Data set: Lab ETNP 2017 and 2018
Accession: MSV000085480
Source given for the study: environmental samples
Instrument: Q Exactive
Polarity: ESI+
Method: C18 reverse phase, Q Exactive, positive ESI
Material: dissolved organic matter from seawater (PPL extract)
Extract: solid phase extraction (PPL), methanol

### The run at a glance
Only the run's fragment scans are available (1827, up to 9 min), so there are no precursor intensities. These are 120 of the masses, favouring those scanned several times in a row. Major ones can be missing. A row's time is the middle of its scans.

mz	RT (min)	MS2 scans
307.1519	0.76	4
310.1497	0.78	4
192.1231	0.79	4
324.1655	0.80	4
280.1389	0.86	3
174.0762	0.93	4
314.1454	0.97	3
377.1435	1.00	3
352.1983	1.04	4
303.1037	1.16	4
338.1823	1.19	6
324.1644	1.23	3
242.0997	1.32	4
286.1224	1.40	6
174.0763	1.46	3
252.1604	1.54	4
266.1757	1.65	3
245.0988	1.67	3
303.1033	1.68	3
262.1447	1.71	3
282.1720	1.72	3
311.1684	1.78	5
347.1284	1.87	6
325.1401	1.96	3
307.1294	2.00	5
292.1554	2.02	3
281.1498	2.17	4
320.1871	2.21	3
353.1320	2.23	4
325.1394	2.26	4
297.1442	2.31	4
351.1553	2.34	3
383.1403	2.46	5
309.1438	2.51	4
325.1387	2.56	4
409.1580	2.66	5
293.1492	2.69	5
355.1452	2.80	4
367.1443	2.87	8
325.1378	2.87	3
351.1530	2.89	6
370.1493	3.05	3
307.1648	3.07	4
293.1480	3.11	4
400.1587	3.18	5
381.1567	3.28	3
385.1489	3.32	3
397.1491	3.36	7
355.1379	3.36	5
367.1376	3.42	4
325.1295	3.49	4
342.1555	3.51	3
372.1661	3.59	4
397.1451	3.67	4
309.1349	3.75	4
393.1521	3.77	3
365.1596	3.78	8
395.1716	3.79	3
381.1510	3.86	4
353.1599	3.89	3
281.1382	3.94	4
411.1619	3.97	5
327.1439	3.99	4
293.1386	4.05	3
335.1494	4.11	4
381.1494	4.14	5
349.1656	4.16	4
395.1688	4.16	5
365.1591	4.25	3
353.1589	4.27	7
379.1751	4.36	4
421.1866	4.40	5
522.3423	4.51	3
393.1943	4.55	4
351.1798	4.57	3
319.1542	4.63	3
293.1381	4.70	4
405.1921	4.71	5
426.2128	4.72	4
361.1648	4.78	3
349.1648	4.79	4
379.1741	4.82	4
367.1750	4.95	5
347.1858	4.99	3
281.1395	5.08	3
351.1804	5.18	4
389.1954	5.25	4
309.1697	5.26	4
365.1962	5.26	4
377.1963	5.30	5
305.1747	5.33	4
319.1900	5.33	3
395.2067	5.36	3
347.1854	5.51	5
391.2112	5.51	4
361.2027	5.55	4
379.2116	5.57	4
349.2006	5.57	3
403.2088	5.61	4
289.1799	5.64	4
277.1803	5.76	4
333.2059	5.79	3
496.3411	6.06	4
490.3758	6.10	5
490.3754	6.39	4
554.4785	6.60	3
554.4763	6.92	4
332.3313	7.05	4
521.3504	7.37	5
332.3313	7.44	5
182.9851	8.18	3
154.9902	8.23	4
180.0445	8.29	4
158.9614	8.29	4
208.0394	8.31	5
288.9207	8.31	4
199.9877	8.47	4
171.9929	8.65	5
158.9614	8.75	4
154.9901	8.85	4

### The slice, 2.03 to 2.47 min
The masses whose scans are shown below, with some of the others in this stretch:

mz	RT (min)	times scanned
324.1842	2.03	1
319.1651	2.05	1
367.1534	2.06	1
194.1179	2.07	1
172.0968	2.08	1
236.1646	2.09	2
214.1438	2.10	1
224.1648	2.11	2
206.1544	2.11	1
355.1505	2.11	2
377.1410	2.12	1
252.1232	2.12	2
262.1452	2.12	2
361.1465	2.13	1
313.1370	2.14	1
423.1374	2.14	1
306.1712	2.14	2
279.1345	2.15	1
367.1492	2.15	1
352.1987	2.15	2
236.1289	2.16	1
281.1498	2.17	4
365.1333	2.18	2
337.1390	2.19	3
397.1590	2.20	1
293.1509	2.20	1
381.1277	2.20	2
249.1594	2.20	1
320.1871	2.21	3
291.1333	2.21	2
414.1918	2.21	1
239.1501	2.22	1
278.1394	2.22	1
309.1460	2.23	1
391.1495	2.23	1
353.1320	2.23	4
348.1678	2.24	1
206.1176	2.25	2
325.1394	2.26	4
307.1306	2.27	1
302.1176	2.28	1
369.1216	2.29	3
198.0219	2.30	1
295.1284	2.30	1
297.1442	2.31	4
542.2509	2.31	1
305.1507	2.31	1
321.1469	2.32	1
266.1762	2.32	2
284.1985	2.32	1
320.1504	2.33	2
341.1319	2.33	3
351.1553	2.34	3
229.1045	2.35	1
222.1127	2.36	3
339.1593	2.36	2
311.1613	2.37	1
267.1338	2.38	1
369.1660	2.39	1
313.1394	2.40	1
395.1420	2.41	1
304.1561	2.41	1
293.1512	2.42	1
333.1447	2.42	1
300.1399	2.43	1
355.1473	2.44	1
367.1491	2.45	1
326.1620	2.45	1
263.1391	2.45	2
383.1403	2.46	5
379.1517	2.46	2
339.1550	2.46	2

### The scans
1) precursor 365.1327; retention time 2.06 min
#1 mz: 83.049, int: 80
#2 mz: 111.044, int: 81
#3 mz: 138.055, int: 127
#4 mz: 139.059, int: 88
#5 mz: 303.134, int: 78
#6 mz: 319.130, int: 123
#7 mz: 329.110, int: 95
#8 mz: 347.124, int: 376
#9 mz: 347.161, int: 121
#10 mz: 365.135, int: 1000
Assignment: Small ions: 138.055 C7H8NO2+, 111.044 C6H7O2+, 83.049 C5H7O+.

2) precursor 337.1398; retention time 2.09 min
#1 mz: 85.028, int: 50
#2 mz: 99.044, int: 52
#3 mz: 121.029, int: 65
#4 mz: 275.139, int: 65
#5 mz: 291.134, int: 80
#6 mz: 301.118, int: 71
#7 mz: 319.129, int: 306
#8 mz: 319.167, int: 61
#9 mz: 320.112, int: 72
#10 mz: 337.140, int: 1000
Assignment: Tentative composition C16H21N2O6+. A better scan would help confirm this. Estimated probability 0.82.
Peaks: 85.028 = C4H5O2+; 99.044 = C5H7O2+; 121.029 = C7H5O2+; 275.139 = C15H19N2O3+ (CH2O3 lost); 291.134 = C15H19N2O4+ (CH2O2 lost); 301.118 = C16H17N2O4+ (2 H2O lost); 319.129 = C16H19N2O5+ (H2O lost); 320.112 = C16H18NO6+ (NH3 lost); 337.140 = C16H21N2O6+ (precursor)

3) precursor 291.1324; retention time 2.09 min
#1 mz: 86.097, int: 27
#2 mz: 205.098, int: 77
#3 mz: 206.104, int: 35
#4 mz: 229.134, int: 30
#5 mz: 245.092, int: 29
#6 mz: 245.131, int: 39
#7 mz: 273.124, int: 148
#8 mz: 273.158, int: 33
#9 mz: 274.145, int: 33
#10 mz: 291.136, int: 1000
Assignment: Small ions: 86.097 C5H12N+.

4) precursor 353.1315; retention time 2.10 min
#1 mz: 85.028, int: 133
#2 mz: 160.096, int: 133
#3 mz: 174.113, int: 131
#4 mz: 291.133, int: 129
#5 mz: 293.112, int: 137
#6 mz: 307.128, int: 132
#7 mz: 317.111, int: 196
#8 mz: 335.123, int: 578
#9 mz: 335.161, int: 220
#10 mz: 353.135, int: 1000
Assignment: Mass differences fit 2 H2O to 317.111. Small ions: 174.113 C8H16NO3+, 85.028 C4H5O2+.

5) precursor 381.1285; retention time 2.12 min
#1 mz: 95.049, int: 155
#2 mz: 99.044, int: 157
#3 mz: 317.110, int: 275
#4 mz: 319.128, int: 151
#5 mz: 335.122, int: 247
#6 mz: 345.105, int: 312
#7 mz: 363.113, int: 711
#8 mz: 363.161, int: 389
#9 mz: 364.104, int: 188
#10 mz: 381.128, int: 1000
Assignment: Tentative composition C17H21N2O8+. A better scan would help confirm this. Estimated probability 0.87.
Peaks: 95.049 = C6H7O+; 99.044 = C5H7O2+; 317.110 = C13H19NO8+•; 319.128 = C16H19N2O5+ (CH2O3 lost); 364.104 = C17H18NO8+ (NH3 lost); 381.128 = C17H21N2O8+ (precursor)

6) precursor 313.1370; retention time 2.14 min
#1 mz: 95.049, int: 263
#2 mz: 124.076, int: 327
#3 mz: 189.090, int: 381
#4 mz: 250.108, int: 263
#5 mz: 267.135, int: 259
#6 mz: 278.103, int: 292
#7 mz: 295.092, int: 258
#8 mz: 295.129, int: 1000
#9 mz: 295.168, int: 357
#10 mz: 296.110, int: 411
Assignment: Mass differences fit NH3 to 296.110. Small ions: 124.076 C7H10NO+, 95.049 C6H7O+.

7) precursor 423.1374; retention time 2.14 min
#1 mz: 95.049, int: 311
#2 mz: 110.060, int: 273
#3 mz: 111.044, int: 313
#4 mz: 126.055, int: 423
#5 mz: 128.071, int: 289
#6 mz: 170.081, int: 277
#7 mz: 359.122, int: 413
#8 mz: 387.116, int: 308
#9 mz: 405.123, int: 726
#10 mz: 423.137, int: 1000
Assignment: Mass differences fit 2 H2O to 387.116, CH2O2 + H2O to 359.122. Small ions: 170.081 C8H12NO3+, 128.071 C6H10NO2+, 126.055 C6H8NO2+, 111.044 C6H7O2+, 110.060 C6H8NO+, 95.049 C6H7O+.

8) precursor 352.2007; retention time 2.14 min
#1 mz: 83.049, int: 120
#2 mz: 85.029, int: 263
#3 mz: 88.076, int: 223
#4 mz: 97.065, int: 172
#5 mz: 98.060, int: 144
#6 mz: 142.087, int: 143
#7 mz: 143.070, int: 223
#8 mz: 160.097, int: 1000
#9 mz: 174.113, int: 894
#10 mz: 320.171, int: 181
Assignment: Small ions: 174.113 C8H16NO3+, 160.097 C7H14NO3+, 143.070 C7H11O3+, 142.087 C7H12NO2+, 98.060 C5H8NO+, 97.065 C6H9O+, 88.076 C4H10NO+, 85.029 C4H5O2+, 83.049 C5H7O+.

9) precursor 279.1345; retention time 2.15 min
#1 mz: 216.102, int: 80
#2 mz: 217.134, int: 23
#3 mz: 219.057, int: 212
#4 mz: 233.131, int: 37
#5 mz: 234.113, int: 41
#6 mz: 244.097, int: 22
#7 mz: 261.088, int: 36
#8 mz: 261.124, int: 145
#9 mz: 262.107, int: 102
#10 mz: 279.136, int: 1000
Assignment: Tentative composition C14H19N2O4+. This ion alone may not settle the call. Estimated probability 0.65.
Peaks: 216.102 = C13H14NO2+ (CH5NO2 lost); 217.134 = C13H17N2O+ (CH2O3 lost); 234.113 = C13H16NO3+ (CH3NO lost); 244.097 = C14H14NO3+ (H2O + NH3 lost); 261.124 = C14H17N2O3+ (H2O lost); 262.107 = C14H16NO4+ (NH3 lost); 279.136 = C14H19N2O4+ (precursor)

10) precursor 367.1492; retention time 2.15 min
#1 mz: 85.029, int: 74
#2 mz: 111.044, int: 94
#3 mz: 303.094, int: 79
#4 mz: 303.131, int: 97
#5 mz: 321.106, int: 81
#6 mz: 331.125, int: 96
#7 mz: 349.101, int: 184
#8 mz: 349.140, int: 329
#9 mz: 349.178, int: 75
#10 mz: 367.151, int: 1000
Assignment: Composition C17H23N2O7+; not identified further. A better scan would help confirm this. Estimated probability 0.91.
Peaks: 85.029 = C4H5O2+; 111.044 = C6H7O2+; 303.131 = C13H21NO7+•; 349.140 = C17H21N2O6+ (H2O lost); 367.151 = C17H23N2O7+ (precursor)

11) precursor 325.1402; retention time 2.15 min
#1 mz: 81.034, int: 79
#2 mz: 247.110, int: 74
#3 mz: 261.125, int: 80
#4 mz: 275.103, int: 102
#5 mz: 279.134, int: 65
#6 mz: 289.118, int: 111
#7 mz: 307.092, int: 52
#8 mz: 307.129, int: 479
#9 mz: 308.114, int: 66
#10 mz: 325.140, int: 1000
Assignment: Ion C15H21N2O6+, likely [M+H]+ of C15H20N2O6; structure open. Estimated probability 0.75.
Peaks: 81.034 = C5H5O+; 261.125 = C14H17N2O3+ (CH2O2 + H2O lost); 275.103 = C14H15N2O4+; 279.134 = C14H19N2O4+ (CH2O2 lost); 289.118 = C15H17N2O4+ (2 H2O lost); 307.129 = C15H19N2O5+ (H2O lost); 308.114 = C15H18NO6+ (NH3 lost); 325.140 = C15H21N2O6+ (precursor)

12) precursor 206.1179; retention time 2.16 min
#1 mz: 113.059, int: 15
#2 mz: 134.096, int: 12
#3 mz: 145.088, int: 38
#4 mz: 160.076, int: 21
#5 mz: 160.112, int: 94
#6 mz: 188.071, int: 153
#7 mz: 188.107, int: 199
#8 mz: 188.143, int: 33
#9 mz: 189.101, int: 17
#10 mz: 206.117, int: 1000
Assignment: Ion C12H16NO2+, likely [M+H]+ of C12H15NO2; structure open. Estimated probability 0.81.
Peaks: 113.059 = C6H9O2+ (C6H7N lost); 134.096 = C9H12N+ (C3H4O2 lost); 160.076 = C10H10NO+ (C2H6O lost); 160.112 = C11H14N+ (CH2O2 lost); 188.107 = C12H14NO+ (H2O lost); 206.117 = C12H16NO2+ (precursor)

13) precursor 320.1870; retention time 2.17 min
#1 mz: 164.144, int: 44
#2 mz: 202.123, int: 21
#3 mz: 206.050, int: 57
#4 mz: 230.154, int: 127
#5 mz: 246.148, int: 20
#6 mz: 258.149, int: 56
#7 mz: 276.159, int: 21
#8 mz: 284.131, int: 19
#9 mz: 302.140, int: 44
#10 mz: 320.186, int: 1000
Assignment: Tentative composition C18H26NO4+. Estimated probability 0.88.
Peaks: 164.144 = C11H18N+ (C7H8O4 lost); 202.123 = C13H16NO+ (C5H10O3 lost); 230.154 = C15H20NO+ (C3H6O3 lost); 246.148 = C15H20NO2+ (C3H6O2 lost); 258.149 = C16H20NO2+ (C2H6O2 lost); 276.159 = C16H22NO3+ (C2H4O lost); 320.186 = C18H26NO4+ (precursor)

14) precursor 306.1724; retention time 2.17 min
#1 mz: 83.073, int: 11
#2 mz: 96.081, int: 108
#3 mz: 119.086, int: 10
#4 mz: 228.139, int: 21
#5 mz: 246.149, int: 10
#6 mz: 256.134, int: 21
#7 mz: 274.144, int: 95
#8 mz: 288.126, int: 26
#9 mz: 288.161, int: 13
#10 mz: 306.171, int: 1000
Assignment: Mass differences fit H2O to 288.161. Small ions: 119.086 C9H11+, 96.081 C6H10N+.

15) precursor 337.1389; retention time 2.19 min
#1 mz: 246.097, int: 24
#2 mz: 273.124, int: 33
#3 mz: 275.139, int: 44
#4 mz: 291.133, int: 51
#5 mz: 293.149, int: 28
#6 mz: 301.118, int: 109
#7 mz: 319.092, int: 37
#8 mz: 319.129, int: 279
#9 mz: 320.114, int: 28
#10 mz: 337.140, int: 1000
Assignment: Ion C16H21N2O6+, likely [M+H]+ of C16H20N2O6; structure open. Estimated probability 0.77.
Peaks: 246.097 = C10H16NO6+ (C6H5N lost); 273.124 = C15H17N2O3+ (CH2O2 + H2O lost); 275.139 = C15H19N2O3+ (CH2O3 lost); 291.133 = C15H19N2O4+ (CH2O2 lost); 293.149 = C15H21N2O4+ (CO2 lost); 301.118 = C16H17N2O4+ (2 H2O lost); 319.129 = C16H19N2O5+ (H2O lost); 320.114 = C16H18NO6+ (NH3 lost); 337.140 = C16H21N2O6+ (precursor)

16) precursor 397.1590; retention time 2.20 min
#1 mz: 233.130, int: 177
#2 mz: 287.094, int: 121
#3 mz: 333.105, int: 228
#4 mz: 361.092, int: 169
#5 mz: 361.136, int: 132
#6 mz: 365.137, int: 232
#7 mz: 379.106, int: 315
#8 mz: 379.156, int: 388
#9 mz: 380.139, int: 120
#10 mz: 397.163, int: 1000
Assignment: No confident match or formula.

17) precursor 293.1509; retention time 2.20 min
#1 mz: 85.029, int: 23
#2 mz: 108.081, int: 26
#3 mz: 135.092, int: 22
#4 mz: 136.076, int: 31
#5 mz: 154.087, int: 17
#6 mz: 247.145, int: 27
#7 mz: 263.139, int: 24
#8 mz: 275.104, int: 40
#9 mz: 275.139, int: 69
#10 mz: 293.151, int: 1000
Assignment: Tentative composition C15H21N2O4+. Estimated probability 0.75.
Peaks: 85.029 = C4H5O2+; 108.081 = C7H10N+ (C8H11NO4 lost); 135.092 = C8H11N2+ (C7H10O4 lost); 136.076 = C8H10NO+ (C7H11NO3 lost); 154.087 = C8H12NO2+ (C7H9NO2 lost); 247.145 = C14H19N2O2+ (CH2O2 lost); 263.139 = C14H19N2O3+ (CH2O lost); 275.139 = C15H19N2O3+ (H2O lost); 293.151 = C15H21N2O4+ (precursor)

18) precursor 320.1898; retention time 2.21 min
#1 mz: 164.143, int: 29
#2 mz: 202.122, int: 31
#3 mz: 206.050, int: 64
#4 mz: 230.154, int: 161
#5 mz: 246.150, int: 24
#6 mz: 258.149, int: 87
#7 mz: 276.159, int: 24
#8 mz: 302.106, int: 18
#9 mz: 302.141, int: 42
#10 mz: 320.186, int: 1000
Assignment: Likely calcium adduct ion: CaC14H33N2OCl+. Estimated probability 0.52.

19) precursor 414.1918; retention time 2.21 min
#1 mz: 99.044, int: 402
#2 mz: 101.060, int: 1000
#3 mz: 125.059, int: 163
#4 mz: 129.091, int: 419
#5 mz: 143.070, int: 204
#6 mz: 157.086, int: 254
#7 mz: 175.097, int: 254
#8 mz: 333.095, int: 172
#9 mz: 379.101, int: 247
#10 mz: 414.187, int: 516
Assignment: Ranked ion formulas (unconfirmed): C23H28NO6+ 0.56. If C23H28NO6+: fragment formulas: 175.097 C8H15O4+, 157.086 C8H13O3+, 143.070 C7H11O3+, 129.091 C7H13O2+, 125.059 C7H9O2+, 101.060 C5H9O2+, 99.044 C5H7O2+.

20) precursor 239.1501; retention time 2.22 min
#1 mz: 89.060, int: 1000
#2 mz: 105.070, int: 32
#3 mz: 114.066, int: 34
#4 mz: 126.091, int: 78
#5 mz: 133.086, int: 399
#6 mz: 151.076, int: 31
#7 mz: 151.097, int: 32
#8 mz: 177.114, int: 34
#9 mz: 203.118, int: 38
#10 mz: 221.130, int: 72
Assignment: Likely pentaethylene glycol, OCCOCCOCCOCCOCCO (C10H22O6, [M+H]+). Estimated probability 0.76.
Chance of each structure for C10H22O6 [M+H]+: pentaethylene glycol, OCCOCCOCCOCCOCCO: 0.76; other: 0.24
Peaks: 89.060 = C4H9O2+ (C6H14O4 lost)

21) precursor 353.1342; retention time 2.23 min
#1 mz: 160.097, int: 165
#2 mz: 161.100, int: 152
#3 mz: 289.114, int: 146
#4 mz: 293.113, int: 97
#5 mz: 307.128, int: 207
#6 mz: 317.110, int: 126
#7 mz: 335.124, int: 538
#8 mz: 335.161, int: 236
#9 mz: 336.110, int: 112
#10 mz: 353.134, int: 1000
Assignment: Tentative composition C16H21N2O7+. Estimated probability 0.84.
Peaks: 160.097 = C7H14NO3+ (C9H7NO4 lost); 293.113 = C14H17N2O5+ (C2H4O2 lost); 307.128 = C15H19N2O5+ (CH2O2 lost); 335.124 = C16H19N2O6+ (H2O lost); 353.134 = C16H21N2O7+ (precursor)

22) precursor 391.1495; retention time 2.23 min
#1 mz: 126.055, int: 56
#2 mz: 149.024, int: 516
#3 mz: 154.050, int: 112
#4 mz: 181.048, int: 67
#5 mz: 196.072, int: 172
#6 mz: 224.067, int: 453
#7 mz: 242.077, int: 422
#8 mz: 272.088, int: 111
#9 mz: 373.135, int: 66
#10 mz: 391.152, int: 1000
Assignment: Small ions: 154.050 C7H8NO3+, 126.055 C6H8NO2+.

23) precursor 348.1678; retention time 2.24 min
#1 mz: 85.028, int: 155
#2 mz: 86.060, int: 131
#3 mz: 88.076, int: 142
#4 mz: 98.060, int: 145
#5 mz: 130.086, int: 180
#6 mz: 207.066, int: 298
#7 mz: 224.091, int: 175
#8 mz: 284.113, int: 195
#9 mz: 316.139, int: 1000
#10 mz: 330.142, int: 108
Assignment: Likely calcium adduct ion: CaC14H30NO6+. Estimated probability 0.50.

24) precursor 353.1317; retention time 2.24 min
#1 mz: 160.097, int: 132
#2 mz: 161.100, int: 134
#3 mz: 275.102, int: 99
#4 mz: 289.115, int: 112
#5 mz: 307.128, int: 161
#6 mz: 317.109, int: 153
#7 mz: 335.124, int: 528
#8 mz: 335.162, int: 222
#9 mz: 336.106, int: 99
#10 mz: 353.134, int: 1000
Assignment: Likely metal adduct ion. Estimated probability 0.63.

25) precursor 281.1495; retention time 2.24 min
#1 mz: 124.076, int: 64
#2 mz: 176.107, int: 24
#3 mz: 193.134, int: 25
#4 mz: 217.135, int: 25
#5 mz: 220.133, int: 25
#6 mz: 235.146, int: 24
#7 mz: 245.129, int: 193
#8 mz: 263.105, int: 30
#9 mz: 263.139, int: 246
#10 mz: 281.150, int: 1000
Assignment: Composition C14H21N2O4+; not identified further. A better scan would help confirm this. Estimated probability 0.92.
Peaks: 124.076 = C7H10NO+ (C7H11NO3 lost); 176.107 = C11H14NO+ (C3H7NO3 lost); 193.134 = C11H17N2O+ (C3H4O3 lost); 220.133 = C13H18NO2+ (CH3NO2 lost); 245.129 = C14H17N2O2+ (2 H2O lost); 263.139 = C14H19N2O3+ (H2O lost); 281.150 = C14H21N2O4+ (precursor)

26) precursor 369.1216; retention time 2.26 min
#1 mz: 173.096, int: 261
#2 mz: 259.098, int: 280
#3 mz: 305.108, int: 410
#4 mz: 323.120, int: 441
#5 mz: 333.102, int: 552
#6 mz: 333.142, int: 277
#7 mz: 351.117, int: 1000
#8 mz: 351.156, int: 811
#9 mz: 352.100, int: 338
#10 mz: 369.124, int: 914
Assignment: Not annotated.

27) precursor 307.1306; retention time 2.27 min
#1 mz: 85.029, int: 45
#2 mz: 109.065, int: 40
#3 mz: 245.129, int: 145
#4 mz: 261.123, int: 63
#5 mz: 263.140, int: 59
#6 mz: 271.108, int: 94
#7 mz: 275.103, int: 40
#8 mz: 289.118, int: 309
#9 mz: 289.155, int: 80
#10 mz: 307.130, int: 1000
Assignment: Mass differences fit CO2 to 263.140. Small ions: 109.065 C7H9O+, 85.029 C4H5O2+.

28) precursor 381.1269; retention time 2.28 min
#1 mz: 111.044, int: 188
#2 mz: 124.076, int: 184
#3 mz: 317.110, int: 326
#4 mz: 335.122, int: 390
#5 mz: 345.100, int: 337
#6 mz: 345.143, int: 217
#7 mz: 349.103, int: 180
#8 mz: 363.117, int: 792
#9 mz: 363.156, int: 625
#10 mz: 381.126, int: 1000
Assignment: Mass differences fit H2O to 363.117, CH2O2 to 335.122. Small ions: 124.076 C7H10NO+, 111.044 C6H7O2+.

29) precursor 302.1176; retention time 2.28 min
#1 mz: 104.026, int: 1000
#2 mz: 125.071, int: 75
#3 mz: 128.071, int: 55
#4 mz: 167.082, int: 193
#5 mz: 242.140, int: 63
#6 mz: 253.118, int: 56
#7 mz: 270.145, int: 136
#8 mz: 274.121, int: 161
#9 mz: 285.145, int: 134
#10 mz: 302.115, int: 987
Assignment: Small ions: 167.082 C8H11N2O2+, 128.071 C6H10NO2+, 125.071 C6H9N2O+. Ranked ion formulas (unconfirmed): C12H20N3O4S+ 0.26.

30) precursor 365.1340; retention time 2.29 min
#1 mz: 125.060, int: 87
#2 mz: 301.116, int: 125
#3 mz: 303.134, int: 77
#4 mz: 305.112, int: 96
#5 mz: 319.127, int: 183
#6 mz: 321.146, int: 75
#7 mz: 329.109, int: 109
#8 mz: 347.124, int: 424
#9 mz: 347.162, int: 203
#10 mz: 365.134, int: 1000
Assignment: Tentative composition C17H21N2O7+. This ion alone may not settle the call. Estimated probability 0.65.
Peaks: 125.060 = C7H9O2+; 301.116 = C13H19NO7+•; 303.134 = C16H19N2O4+ (CH2O3 lost); 305.112 = C15H17N2O5+ (C2H4O2 lost); 347.124 = C17H19N2O6+ (H2O lost); 365.134 = C17H21N2O7+ (precursor)

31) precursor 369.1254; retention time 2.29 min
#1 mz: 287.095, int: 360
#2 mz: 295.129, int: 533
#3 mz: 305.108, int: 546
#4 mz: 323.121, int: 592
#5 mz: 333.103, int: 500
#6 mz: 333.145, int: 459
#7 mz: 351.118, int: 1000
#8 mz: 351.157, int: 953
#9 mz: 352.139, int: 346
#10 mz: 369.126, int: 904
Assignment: Mass differences fit CH2O2 to 323.121.

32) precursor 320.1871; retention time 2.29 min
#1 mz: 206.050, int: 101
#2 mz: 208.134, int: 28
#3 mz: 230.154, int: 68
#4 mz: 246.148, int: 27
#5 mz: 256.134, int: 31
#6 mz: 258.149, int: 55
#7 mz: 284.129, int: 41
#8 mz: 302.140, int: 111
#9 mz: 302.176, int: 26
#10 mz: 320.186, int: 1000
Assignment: Tentative composition C18H26NO4+. A better scan would help confirm this. Estimated probability 0.73.
Peaks: 208.134 = C12H18NO2+ (C6H8O2 lost); 230.154 = C15H20NO+ (C3H6O3 lost); 246.148 = C15H20NO2+ (C3H6O2 lost); 256.134 = C16H18NO2+; 258.149 = C16H20NO2+ (C2H6O2 lost); 302.176 = C18H24NO3+ (H2O lost); 320.186 = C18H26NO4+ (precursor)

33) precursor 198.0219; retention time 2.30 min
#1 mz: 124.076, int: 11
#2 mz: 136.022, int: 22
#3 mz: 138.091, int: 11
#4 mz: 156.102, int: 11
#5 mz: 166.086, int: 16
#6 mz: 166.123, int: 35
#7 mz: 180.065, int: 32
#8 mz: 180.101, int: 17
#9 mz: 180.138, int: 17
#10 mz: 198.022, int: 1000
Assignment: Not annotated.

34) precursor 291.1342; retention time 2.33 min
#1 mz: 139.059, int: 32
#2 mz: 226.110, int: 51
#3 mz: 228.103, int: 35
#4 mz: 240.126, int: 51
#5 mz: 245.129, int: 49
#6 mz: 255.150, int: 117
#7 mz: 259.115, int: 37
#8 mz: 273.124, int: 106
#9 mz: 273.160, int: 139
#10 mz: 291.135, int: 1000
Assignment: Tentative composition C15H19N2O4+. Estimated probability 0.65.
Peaks: 226.110 = C14H14N2O+•; 228.103 = C14H14NO2+ (CH5NO2 lost); 245.129 = C14H17N2O2+ (CH2O2 lost); 273.124 = C15H17N2O3+ (H2O lost); 291.135 = C15H19N2O4+ (precursor)

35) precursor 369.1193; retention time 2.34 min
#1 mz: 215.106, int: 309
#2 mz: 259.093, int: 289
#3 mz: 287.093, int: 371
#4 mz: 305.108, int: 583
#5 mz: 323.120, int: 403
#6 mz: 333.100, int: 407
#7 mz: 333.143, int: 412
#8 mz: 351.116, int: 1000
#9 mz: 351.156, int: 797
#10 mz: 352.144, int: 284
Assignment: Mass differences fit HCl to 333.143.

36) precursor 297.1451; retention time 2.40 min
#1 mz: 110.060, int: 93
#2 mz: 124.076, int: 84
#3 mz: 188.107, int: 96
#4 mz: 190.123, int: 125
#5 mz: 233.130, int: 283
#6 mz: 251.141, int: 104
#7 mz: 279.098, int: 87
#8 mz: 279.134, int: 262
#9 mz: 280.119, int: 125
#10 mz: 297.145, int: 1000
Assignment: Composition C14H21N2O5+; not identified further. Estimated probability 0.99.
Peaks: 110.060 = C6H8NO+ (C8H13NO4 lost); 124.076 = C7H10NO+ (C7H11NO4 lost); 188.107 = C12H14NO+ (C2H7NO4 lost); 190.123 = C12H16NO+ (C2H5NO4 lost); 279.134 = C14H19N2O4+ (H2O lost); 280.119 = C14H18NO5+ (NH3 lost); 297.145 = C14H21N2O5+ (precursor)

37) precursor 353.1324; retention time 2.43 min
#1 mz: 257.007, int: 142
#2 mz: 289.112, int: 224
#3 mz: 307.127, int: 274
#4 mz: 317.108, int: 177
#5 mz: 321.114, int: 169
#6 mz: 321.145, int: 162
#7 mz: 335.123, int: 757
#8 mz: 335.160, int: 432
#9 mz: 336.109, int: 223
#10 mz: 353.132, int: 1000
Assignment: Likely metal adduct ion. Estimated probability 0.63.

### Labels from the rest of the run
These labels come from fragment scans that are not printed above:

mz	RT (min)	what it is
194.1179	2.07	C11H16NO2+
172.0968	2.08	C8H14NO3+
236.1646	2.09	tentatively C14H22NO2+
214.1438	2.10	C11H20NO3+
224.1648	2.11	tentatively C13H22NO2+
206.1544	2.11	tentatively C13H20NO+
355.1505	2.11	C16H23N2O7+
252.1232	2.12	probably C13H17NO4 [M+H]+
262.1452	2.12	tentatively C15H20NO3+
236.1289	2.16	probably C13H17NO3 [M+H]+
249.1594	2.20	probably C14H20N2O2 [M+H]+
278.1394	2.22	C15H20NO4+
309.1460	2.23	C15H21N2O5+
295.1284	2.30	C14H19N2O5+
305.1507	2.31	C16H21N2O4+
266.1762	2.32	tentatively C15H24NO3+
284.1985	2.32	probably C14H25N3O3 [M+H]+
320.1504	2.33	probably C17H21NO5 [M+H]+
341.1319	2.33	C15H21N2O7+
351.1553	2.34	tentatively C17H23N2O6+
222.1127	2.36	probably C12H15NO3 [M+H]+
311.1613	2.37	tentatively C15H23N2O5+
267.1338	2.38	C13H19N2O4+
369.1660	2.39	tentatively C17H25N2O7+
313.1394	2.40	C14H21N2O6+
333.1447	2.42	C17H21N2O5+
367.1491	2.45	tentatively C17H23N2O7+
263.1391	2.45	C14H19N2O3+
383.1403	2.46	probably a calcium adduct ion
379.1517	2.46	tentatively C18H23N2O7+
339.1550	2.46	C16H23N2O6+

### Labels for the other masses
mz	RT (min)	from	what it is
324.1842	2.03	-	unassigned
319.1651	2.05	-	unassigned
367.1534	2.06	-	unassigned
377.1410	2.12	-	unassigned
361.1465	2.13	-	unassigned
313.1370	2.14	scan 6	unassigned
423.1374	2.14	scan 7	unassigned
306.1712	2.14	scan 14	unassigned
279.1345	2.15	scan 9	tentatively C14H19N2O4+
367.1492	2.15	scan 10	probably C17H23N2O7+
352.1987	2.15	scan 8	unassigned
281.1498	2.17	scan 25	probably C14H21N2O4+
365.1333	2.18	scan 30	tentatively C17H21N2O7+
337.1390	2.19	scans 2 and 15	probably C16H20N2O6 [M+H]+
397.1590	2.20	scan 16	unassigned
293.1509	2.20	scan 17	tentatively C15H21N2O4+
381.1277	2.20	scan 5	tentatively C17H21N2O8+
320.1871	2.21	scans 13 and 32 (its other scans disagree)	tentatively C18H26NO4+
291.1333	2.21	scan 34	tentatively C15H19N2O4+
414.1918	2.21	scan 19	unassigned
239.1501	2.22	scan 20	likely pentaethylene glycol, C10H22O6 [M+H]+, usually a lab contaminant
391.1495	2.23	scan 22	unassigned
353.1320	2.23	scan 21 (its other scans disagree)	tentatively C16H21N2O7+
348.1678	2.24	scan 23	probably a calcium adduct ion
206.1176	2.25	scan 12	probably C12H15NO2 [M+H]+
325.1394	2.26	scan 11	probably C15H20N2O6 [M+H]+
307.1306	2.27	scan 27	unassigned
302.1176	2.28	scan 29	unassigned
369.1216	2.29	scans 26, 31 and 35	unassigned
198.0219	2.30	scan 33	unassigned
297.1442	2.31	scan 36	C14H21N2O5+
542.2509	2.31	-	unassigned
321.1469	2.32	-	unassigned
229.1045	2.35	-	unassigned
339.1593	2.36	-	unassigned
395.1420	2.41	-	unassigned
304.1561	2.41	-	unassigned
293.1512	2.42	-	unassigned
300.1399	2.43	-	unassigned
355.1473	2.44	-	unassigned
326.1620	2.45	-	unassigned